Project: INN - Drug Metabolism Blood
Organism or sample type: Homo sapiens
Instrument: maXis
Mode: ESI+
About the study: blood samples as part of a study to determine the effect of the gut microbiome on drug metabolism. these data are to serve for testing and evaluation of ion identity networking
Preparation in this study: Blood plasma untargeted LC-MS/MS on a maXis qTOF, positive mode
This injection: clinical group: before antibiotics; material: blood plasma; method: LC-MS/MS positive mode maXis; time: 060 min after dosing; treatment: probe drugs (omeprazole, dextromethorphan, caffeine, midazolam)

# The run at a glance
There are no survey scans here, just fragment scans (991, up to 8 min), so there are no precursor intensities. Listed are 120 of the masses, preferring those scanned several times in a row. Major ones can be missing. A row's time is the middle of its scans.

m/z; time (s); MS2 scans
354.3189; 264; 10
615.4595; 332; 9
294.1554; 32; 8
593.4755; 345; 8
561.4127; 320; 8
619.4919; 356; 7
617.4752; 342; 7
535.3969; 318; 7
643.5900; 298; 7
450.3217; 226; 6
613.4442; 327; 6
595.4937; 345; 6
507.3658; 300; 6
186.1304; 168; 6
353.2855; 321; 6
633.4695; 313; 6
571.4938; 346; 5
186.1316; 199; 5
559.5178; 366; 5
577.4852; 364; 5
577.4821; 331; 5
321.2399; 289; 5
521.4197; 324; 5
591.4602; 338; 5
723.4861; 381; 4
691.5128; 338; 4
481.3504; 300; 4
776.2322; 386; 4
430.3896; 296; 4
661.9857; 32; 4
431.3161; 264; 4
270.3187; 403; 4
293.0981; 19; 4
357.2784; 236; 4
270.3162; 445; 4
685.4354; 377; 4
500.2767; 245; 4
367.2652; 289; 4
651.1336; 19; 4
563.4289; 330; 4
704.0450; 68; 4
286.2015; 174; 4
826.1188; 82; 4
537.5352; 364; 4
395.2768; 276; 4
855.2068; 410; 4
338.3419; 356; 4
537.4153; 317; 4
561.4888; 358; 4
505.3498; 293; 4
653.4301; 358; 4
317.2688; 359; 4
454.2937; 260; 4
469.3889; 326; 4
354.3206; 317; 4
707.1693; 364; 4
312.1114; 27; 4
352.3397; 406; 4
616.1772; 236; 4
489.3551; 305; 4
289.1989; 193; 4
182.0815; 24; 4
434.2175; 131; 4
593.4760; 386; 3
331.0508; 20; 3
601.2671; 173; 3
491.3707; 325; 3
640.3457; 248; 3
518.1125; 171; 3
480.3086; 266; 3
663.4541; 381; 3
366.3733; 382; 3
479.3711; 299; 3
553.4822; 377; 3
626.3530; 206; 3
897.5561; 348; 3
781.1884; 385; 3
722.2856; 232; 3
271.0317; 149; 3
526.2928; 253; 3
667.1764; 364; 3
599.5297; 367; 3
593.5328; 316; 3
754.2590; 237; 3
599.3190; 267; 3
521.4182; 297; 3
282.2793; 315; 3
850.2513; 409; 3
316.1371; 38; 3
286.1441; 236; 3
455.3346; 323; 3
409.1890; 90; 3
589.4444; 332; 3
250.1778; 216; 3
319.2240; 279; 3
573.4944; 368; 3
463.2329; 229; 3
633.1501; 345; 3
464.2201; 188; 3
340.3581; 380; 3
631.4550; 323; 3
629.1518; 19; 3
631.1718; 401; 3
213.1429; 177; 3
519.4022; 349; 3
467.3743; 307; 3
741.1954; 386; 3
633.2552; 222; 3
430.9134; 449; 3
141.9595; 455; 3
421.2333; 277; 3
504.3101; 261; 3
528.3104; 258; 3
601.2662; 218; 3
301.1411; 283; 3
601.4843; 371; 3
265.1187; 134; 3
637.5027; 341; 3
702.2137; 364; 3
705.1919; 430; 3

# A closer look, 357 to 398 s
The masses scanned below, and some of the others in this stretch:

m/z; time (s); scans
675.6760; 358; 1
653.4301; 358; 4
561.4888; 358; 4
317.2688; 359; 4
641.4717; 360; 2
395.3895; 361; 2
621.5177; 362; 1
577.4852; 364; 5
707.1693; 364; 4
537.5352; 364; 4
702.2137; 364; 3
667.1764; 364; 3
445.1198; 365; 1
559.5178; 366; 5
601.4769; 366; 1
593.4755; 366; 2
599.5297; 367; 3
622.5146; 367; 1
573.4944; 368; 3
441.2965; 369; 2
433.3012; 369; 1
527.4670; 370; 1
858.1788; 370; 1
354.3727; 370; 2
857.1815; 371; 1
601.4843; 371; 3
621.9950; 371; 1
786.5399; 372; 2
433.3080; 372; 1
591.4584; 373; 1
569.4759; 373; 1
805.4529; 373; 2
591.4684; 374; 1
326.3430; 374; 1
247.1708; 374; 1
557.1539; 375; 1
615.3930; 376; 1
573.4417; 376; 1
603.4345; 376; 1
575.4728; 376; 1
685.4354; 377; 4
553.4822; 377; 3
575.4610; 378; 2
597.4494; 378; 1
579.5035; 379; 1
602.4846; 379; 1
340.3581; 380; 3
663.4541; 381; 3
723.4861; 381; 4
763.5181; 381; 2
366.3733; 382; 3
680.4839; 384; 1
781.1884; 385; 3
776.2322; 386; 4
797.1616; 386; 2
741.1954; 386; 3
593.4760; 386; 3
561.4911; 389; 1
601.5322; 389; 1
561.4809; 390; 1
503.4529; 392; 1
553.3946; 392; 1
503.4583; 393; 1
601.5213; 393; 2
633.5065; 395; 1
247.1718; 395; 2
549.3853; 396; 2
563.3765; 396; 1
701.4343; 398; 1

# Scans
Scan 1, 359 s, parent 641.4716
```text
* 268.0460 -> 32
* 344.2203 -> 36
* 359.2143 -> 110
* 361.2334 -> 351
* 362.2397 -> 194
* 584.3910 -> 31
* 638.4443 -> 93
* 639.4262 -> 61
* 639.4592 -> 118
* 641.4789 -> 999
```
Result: Ion formula probably C40H65O6+. A better scan would help confirm this.

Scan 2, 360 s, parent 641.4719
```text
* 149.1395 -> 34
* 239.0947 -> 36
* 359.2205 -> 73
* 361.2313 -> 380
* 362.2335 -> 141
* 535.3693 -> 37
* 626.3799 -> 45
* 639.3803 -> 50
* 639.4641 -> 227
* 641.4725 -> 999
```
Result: Ion formula probably C40H65O6+. A better scan would help confirm this.

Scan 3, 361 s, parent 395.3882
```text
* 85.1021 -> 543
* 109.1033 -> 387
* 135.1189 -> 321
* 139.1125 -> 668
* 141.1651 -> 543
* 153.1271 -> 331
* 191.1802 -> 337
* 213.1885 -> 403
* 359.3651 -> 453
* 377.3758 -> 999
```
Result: Ion formula probably C26H51O2+. Confidence 0.53.
Fragment ions:
  85.1021 = C6H13+
  139.1125 = C9H15O+
  141.1651 = C10H21+
  153.1271 = C10H17O+
  191.1802 = C14H23+
  359.3651 = C26H47+ (2 H2O lost)
  377.3758 = C26H49O+ (H2O lost)

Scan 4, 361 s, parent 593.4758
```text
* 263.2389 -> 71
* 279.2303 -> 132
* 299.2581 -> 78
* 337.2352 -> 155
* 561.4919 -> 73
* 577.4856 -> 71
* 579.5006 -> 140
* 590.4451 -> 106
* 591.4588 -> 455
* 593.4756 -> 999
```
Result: No confident match or formula.

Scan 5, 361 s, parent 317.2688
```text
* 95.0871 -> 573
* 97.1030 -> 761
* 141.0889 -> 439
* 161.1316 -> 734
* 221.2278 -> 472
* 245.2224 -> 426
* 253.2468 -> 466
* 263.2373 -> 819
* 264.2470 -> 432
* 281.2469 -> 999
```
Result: Ion formula probably C18H37O4+. Confidence 0.87. Class: Fatty Acyls.
Fragment ions:
  95.0871 = C7H11+
  97.1030 = C7H13+
  161.1316 = C12H17+
  221.2278 = C16H29+
  263.2373 = C18H31O+ (3 H2O lost)
  281.2469 = C18H33O2+ (2 H2O lost)
Candidates for C18H36O4 [M+H]+, with the chance of each:
  9,10-Dihydroxystearic acid, CCCCCCCCC(O)C(O)CCCCCCCC(=O)O 0.26
  9,12-dihydroxy stearic acid, CCCCCCC(O)CCC(O)CCCCCCCC(=O)O 0.05
  not listed 0.69

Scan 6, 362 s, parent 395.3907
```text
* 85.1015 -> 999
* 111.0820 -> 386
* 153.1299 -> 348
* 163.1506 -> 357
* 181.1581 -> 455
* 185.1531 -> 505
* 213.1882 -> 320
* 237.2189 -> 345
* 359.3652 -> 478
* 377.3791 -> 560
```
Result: Ion formula probably C26H51O2+. Confidence 0.86.
Fragment ions:
  85.1015 = C6H13+
  111.0820 = C7H11O+
  181.1581 = C12H21O+
  185.1531 = C11H21O2+
  237.2189 = C16H29O+ (C10H22O lost)
  359.3652 = C26H47+ (2 H2O lost)
  377.3791 = C26H49O+ (H2O lost)
Candidates for C26H52O3 [M+H-H2O]+, with the chance of each:
  20-hydroxyhexacosanoic acid, CCCCCCC(O)CCCCCCCCCCCCCCCCCCC(=O)O 0.05
  9-hydroxyhexacosanoic acid, CCCCCCCCCCCCCCCCCC(O)CCCCCCCC(=O)O 0.03
  25-hydroxyhexacosanoic acid, CC(O)CCCCCCCCCCCCCCCCCCCCCCCC(=O)O 0.03
  not listed 0.89

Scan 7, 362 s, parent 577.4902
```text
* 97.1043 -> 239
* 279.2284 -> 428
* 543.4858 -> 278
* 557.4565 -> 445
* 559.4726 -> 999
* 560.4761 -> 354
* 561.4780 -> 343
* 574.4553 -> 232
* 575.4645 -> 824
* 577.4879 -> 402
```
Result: Ion formula probably C36H65O5+. A better scan would help confirm this.

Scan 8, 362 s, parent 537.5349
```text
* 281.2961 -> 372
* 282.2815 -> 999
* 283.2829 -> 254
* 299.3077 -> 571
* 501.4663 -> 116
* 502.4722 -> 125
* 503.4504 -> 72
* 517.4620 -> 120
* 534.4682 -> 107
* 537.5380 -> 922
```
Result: Tentatively N-[2-(hexadecanoylamino)ethyl]hexadecanamide, CCCCCCCCCCCCCCCC(=O)NCCNC(=O)CCCCCCCCCCCCCCC or a related isomer (C34H68N2O2, [M+H]+). A better scan would help confirm this. Confidence 0.63.
Fragment ions:
  281.2961 = C18H37N2+
  282.2815 = C18H36NO+
  299.3077 = C18H39N2O+
  537.5380 = C34H69N2O2+ (precursor)

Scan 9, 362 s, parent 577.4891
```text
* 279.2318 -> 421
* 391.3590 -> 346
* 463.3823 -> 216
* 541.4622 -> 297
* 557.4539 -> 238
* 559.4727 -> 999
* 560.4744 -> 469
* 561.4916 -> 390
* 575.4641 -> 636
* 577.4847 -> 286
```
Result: Ion formula probably C36H65O5+. A better scan would help confirm this. Confidence 0.77.
Fragment ions:
  279.2318 = C18H31O2+
  391.3590 = C26H47O2+ (C10H18O3 lost)
  463.3823 = C29H51O4+ (C7H14O lost)
  541.4622 = C36H61O3+ (2 H2O lost)
  559.4727 = C36H63O4+ (H2O lost)
  577.4847 = C36H65O5+ (precursor)

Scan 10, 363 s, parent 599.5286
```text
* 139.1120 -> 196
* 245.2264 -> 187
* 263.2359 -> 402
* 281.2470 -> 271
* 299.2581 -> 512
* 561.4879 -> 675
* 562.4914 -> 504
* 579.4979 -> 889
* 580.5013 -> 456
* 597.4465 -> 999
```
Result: No confident match or formula.

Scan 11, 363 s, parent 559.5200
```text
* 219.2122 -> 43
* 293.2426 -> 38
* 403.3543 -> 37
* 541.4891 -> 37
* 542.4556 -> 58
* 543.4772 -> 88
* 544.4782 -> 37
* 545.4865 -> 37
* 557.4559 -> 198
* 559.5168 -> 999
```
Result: Comes out with scan 8, and the two masses fit one molecule, C34H68N2O2, as [M+H]+ there and [M+Na]+ here. The ion is then C34H68N2NaO2+.

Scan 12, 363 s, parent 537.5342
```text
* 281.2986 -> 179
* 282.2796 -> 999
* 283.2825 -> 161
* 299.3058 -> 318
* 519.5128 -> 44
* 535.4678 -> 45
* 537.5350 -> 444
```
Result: Tentatively N-[2-(hexadecanoylamino)ethyl]hexadecanamide, CCCCCCCCCCCCCCCC(=O)NCCNC(=O)CCCCCCCCCCCCCCC or a related isomer (C34H68N2O2, [M+H]+). Confidence 0.63. Class: Fatty Acyls. A better scan would help confirm this.
Fragment ions:
  282.2796 = C18H36NO+
  299.3058 = C18H39N2O+
  537.5350 = C34H69N2O2+ (precursor)

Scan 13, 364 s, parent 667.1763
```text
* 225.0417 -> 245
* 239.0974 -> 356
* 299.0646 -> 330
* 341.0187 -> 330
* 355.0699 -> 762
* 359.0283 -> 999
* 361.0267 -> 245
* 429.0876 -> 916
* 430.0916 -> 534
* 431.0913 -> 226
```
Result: Reads as siloxane background ion. Confidence 0.95.

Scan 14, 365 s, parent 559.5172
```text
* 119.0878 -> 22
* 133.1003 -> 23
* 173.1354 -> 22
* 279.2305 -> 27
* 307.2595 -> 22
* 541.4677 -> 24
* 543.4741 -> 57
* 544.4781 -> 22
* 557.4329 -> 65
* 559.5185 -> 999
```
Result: Elutes with scan 8, and the two masses fit one molecule, C34H68N2O2, as [M+H]+ there and [M+Na]+ here. The ion is then C34H68N2NaO2+.

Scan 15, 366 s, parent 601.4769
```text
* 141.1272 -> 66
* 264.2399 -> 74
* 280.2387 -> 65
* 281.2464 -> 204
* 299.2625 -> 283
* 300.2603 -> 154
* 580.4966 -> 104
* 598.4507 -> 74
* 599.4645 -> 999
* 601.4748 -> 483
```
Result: Ion formula probably C38H65O5+. A better scan would help confirm this.

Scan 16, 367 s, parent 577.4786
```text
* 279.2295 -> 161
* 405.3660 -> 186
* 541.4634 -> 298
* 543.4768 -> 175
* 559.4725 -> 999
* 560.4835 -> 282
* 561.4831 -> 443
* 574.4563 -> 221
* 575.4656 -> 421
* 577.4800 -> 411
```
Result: Ion formula probably C36H65O5+. A better scan would help confirm this. Confidence 0.77.
Fragment ions:
  279.2295 = C18H31O2+
  541.4634 = C36H61O3+ (2 H2O lost)
  559.4725 = C36H63O4+ (H2O lost)
  577.4800 = C36H65O5+ (precursor)

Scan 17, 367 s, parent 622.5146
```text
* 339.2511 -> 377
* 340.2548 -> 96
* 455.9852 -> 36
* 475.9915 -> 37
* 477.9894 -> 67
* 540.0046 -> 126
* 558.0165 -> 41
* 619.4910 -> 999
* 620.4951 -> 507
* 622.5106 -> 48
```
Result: Formula candidates: C34H73NO6P+ 0.10.

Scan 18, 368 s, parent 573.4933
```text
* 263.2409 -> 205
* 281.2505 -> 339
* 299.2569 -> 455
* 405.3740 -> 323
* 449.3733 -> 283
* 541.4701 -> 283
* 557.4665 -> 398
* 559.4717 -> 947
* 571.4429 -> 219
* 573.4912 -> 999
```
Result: Losses from the precursor: CH4O to 541.4701.

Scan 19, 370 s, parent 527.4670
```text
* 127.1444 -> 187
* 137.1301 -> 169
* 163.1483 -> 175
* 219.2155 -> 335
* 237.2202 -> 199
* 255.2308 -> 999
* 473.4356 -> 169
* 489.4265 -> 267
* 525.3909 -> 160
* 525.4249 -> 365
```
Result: Ion formula probably C32H63O5+.

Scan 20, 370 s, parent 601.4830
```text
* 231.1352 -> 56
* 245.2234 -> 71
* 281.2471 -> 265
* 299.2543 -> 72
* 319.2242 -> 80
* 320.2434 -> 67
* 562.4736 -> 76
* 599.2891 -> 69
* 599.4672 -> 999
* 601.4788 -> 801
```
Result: Ion formula probably C38H65O5+.

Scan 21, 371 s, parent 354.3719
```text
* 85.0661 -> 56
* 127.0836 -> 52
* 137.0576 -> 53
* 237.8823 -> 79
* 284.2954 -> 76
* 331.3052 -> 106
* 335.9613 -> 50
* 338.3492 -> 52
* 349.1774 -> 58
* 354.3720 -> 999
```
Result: Ion formula probably C23H48NO+. A better scan would help confirm this.

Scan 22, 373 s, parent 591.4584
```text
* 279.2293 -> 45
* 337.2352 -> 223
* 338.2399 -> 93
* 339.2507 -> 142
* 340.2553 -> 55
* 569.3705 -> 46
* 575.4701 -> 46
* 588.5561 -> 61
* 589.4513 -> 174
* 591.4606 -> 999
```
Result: Ion formula probably C36H63O6+. A better scan would help confirm this.

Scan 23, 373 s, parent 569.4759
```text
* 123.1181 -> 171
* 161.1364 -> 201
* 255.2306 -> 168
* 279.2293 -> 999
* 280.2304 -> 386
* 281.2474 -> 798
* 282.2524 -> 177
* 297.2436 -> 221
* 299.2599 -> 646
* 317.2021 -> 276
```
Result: Small ions: 123.1181 C9H15+.

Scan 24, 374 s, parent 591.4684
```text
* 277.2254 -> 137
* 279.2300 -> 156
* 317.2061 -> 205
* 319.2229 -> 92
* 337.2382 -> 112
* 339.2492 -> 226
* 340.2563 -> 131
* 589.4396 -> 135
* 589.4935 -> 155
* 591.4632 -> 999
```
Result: Ion formula probably C36H63O6+. A better scan would help confirm this.

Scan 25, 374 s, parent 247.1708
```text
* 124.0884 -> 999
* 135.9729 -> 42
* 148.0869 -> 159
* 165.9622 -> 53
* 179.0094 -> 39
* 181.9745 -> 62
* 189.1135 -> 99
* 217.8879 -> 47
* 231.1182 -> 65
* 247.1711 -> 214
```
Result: Possibly a dimer of the ion at 124.0884. Formula candidates: C16H23O2+ 0.47.

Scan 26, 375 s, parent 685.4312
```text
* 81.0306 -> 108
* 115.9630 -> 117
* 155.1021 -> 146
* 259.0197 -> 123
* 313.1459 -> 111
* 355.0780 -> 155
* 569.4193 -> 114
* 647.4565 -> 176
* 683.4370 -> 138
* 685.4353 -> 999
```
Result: Ion formula probably C42H63NaO4P+. Another ion of the same compound would help confirm this.

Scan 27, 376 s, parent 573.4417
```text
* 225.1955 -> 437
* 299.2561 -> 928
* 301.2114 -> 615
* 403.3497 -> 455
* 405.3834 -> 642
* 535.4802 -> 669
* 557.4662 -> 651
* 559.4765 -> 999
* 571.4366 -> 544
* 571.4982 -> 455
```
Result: Not annotated.

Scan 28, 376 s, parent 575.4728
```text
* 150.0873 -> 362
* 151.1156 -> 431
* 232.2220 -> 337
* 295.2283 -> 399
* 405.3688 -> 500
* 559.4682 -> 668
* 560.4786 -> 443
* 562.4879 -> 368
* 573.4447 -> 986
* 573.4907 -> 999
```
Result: No confident match or formula.

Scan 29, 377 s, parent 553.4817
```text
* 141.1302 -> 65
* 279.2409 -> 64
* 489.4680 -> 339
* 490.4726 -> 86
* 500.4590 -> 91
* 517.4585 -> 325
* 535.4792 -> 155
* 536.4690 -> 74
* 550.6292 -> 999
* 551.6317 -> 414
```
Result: Losses from the precursor: 2 H2O to 517.4585, CH2O2 + H2O to 489.4680.

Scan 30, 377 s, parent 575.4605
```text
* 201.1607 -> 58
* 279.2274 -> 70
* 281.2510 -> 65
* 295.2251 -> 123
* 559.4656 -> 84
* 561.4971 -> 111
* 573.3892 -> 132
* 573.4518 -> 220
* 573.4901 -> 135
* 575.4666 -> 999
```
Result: Unassigned.

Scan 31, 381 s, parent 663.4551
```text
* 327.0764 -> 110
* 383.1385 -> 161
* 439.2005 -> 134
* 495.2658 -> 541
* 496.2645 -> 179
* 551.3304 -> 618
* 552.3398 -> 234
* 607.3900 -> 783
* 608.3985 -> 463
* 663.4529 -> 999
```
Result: [M+H]+ of C42H63O4P. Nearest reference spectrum Tris(2,4-di-tert-butylphenyl)phosphate, CC(C)(C)c1ccc(OP(=O)(Oc2ccc(C(C)(C)C)cc2C(C)(C)C)Oc2ccc(C(C)(C)C)cc2C(C)(C)C)c(C(C)(C)C)c1; the fit is partial, so an isomer is as likely.
Fragment ions:
  327.0764 = C18H16O4P+
  383.1385 = C22H24O4P+
  439.2005 = C26H32O4P+
  495.2658 = C30H40O4P+ (C12H24 lost)
  551.3304 = C34H48O4P+ (C8H16 lost)
  607.3900 = C38H56O4P+ (C4H8 lost)
  663.4529 = C42H64O4P+ (precursor)

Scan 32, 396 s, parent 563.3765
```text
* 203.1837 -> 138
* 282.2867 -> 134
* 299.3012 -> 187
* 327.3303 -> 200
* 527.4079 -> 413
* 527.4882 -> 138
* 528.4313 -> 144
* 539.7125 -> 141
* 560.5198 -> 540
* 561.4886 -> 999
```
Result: No confident match or formula.

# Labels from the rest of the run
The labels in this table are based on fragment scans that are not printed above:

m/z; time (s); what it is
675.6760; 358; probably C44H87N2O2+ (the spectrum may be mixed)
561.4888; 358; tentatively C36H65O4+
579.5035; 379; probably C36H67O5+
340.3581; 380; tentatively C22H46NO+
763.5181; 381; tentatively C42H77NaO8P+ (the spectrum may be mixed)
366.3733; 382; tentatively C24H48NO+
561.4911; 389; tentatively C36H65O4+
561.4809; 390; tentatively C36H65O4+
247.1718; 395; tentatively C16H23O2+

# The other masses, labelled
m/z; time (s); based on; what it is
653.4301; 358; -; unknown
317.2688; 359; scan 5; tentatively C18H37O4+
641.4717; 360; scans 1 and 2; tentatively C40H65O6+
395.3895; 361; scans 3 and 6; tentatively C26H51O2+
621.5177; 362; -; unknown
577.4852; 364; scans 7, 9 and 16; tentatively C36H65O5+
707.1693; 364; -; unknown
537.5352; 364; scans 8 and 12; tentatively N-[2-(hexadecanoylamino)ethyl]hexadecanamide or an isomer, C34H68N2O2 [M+H]+, usually a lab contaminant
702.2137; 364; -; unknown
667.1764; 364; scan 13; probably a siloxane background ion
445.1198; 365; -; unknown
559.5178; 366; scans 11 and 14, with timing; probably [M+Na]+ of the molecule that gives 537.5352 (tentatively N-[2-(hexadecanoylamino)ethyl]hexadecanamide or an isomer), usually a lab contaminant
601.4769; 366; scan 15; tentatively C38H65O5+
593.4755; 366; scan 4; unknown
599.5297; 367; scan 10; unknown
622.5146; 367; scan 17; unknown
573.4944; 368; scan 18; unknown
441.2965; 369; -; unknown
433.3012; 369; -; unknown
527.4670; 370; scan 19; tentatively C32H63O5+
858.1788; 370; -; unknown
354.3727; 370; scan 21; tentatively C23H48NO+
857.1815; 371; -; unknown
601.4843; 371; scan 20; tentatively C38H65O5+
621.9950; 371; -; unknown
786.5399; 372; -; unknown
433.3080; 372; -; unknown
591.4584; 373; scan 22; tentatively C36H63O6+
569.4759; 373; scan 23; unknown
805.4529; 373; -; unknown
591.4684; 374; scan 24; tentatively C36H63O6+
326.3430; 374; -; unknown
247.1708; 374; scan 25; unknown
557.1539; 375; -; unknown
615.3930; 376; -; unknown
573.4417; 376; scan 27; unknown
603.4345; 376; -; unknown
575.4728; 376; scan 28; unknown
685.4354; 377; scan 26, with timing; probably [M+Na]+ of the molecule that gives 663.4541 (tentatively Tris(2,4-di-tert-butylphenyl)phosphate or an isomer), usually a lab contaminant
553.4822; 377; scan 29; unknown
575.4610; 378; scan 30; unknown
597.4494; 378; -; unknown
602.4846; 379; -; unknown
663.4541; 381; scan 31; tentatively Tris(2,4-di-tert-butylphenyl)phosphate or an isomer, C42H63O4P [M+H]+, usually a lab contaminant
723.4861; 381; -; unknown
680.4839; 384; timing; probably [M+NH4]+ of the molecule that gives 663.4541 (tentatively Tris(2,4-di-tert-butylphenyl)phosphate or an isomer), usually a lab contaminant
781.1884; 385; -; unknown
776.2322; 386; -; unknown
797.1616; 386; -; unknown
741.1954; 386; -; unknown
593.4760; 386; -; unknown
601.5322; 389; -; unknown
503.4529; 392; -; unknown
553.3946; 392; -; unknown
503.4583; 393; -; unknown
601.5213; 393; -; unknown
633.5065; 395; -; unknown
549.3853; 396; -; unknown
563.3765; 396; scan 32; unknown
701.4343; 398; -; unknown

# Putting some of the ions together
- At 364 s, 2 masses probably come from one molecule, tentatively N-[2-(hexadecanoylamino)ethyl]hexadecanamide or an isomer (C34H68N2O2), usually a lab contaminant: 537.5352 [M+H]+ and 559.5178 [M+Na]+.
- At 381 s, 3 masses probably come from one molecule, tentatively Tris(2,4-di-tert-butylphenyl)phosphate or an isomer (C42H63O4P), usually a lab contaminant: 663.4541 [M+H]+, 685.4354 [M+Na]+ and 680.4839 [M+NH4]+.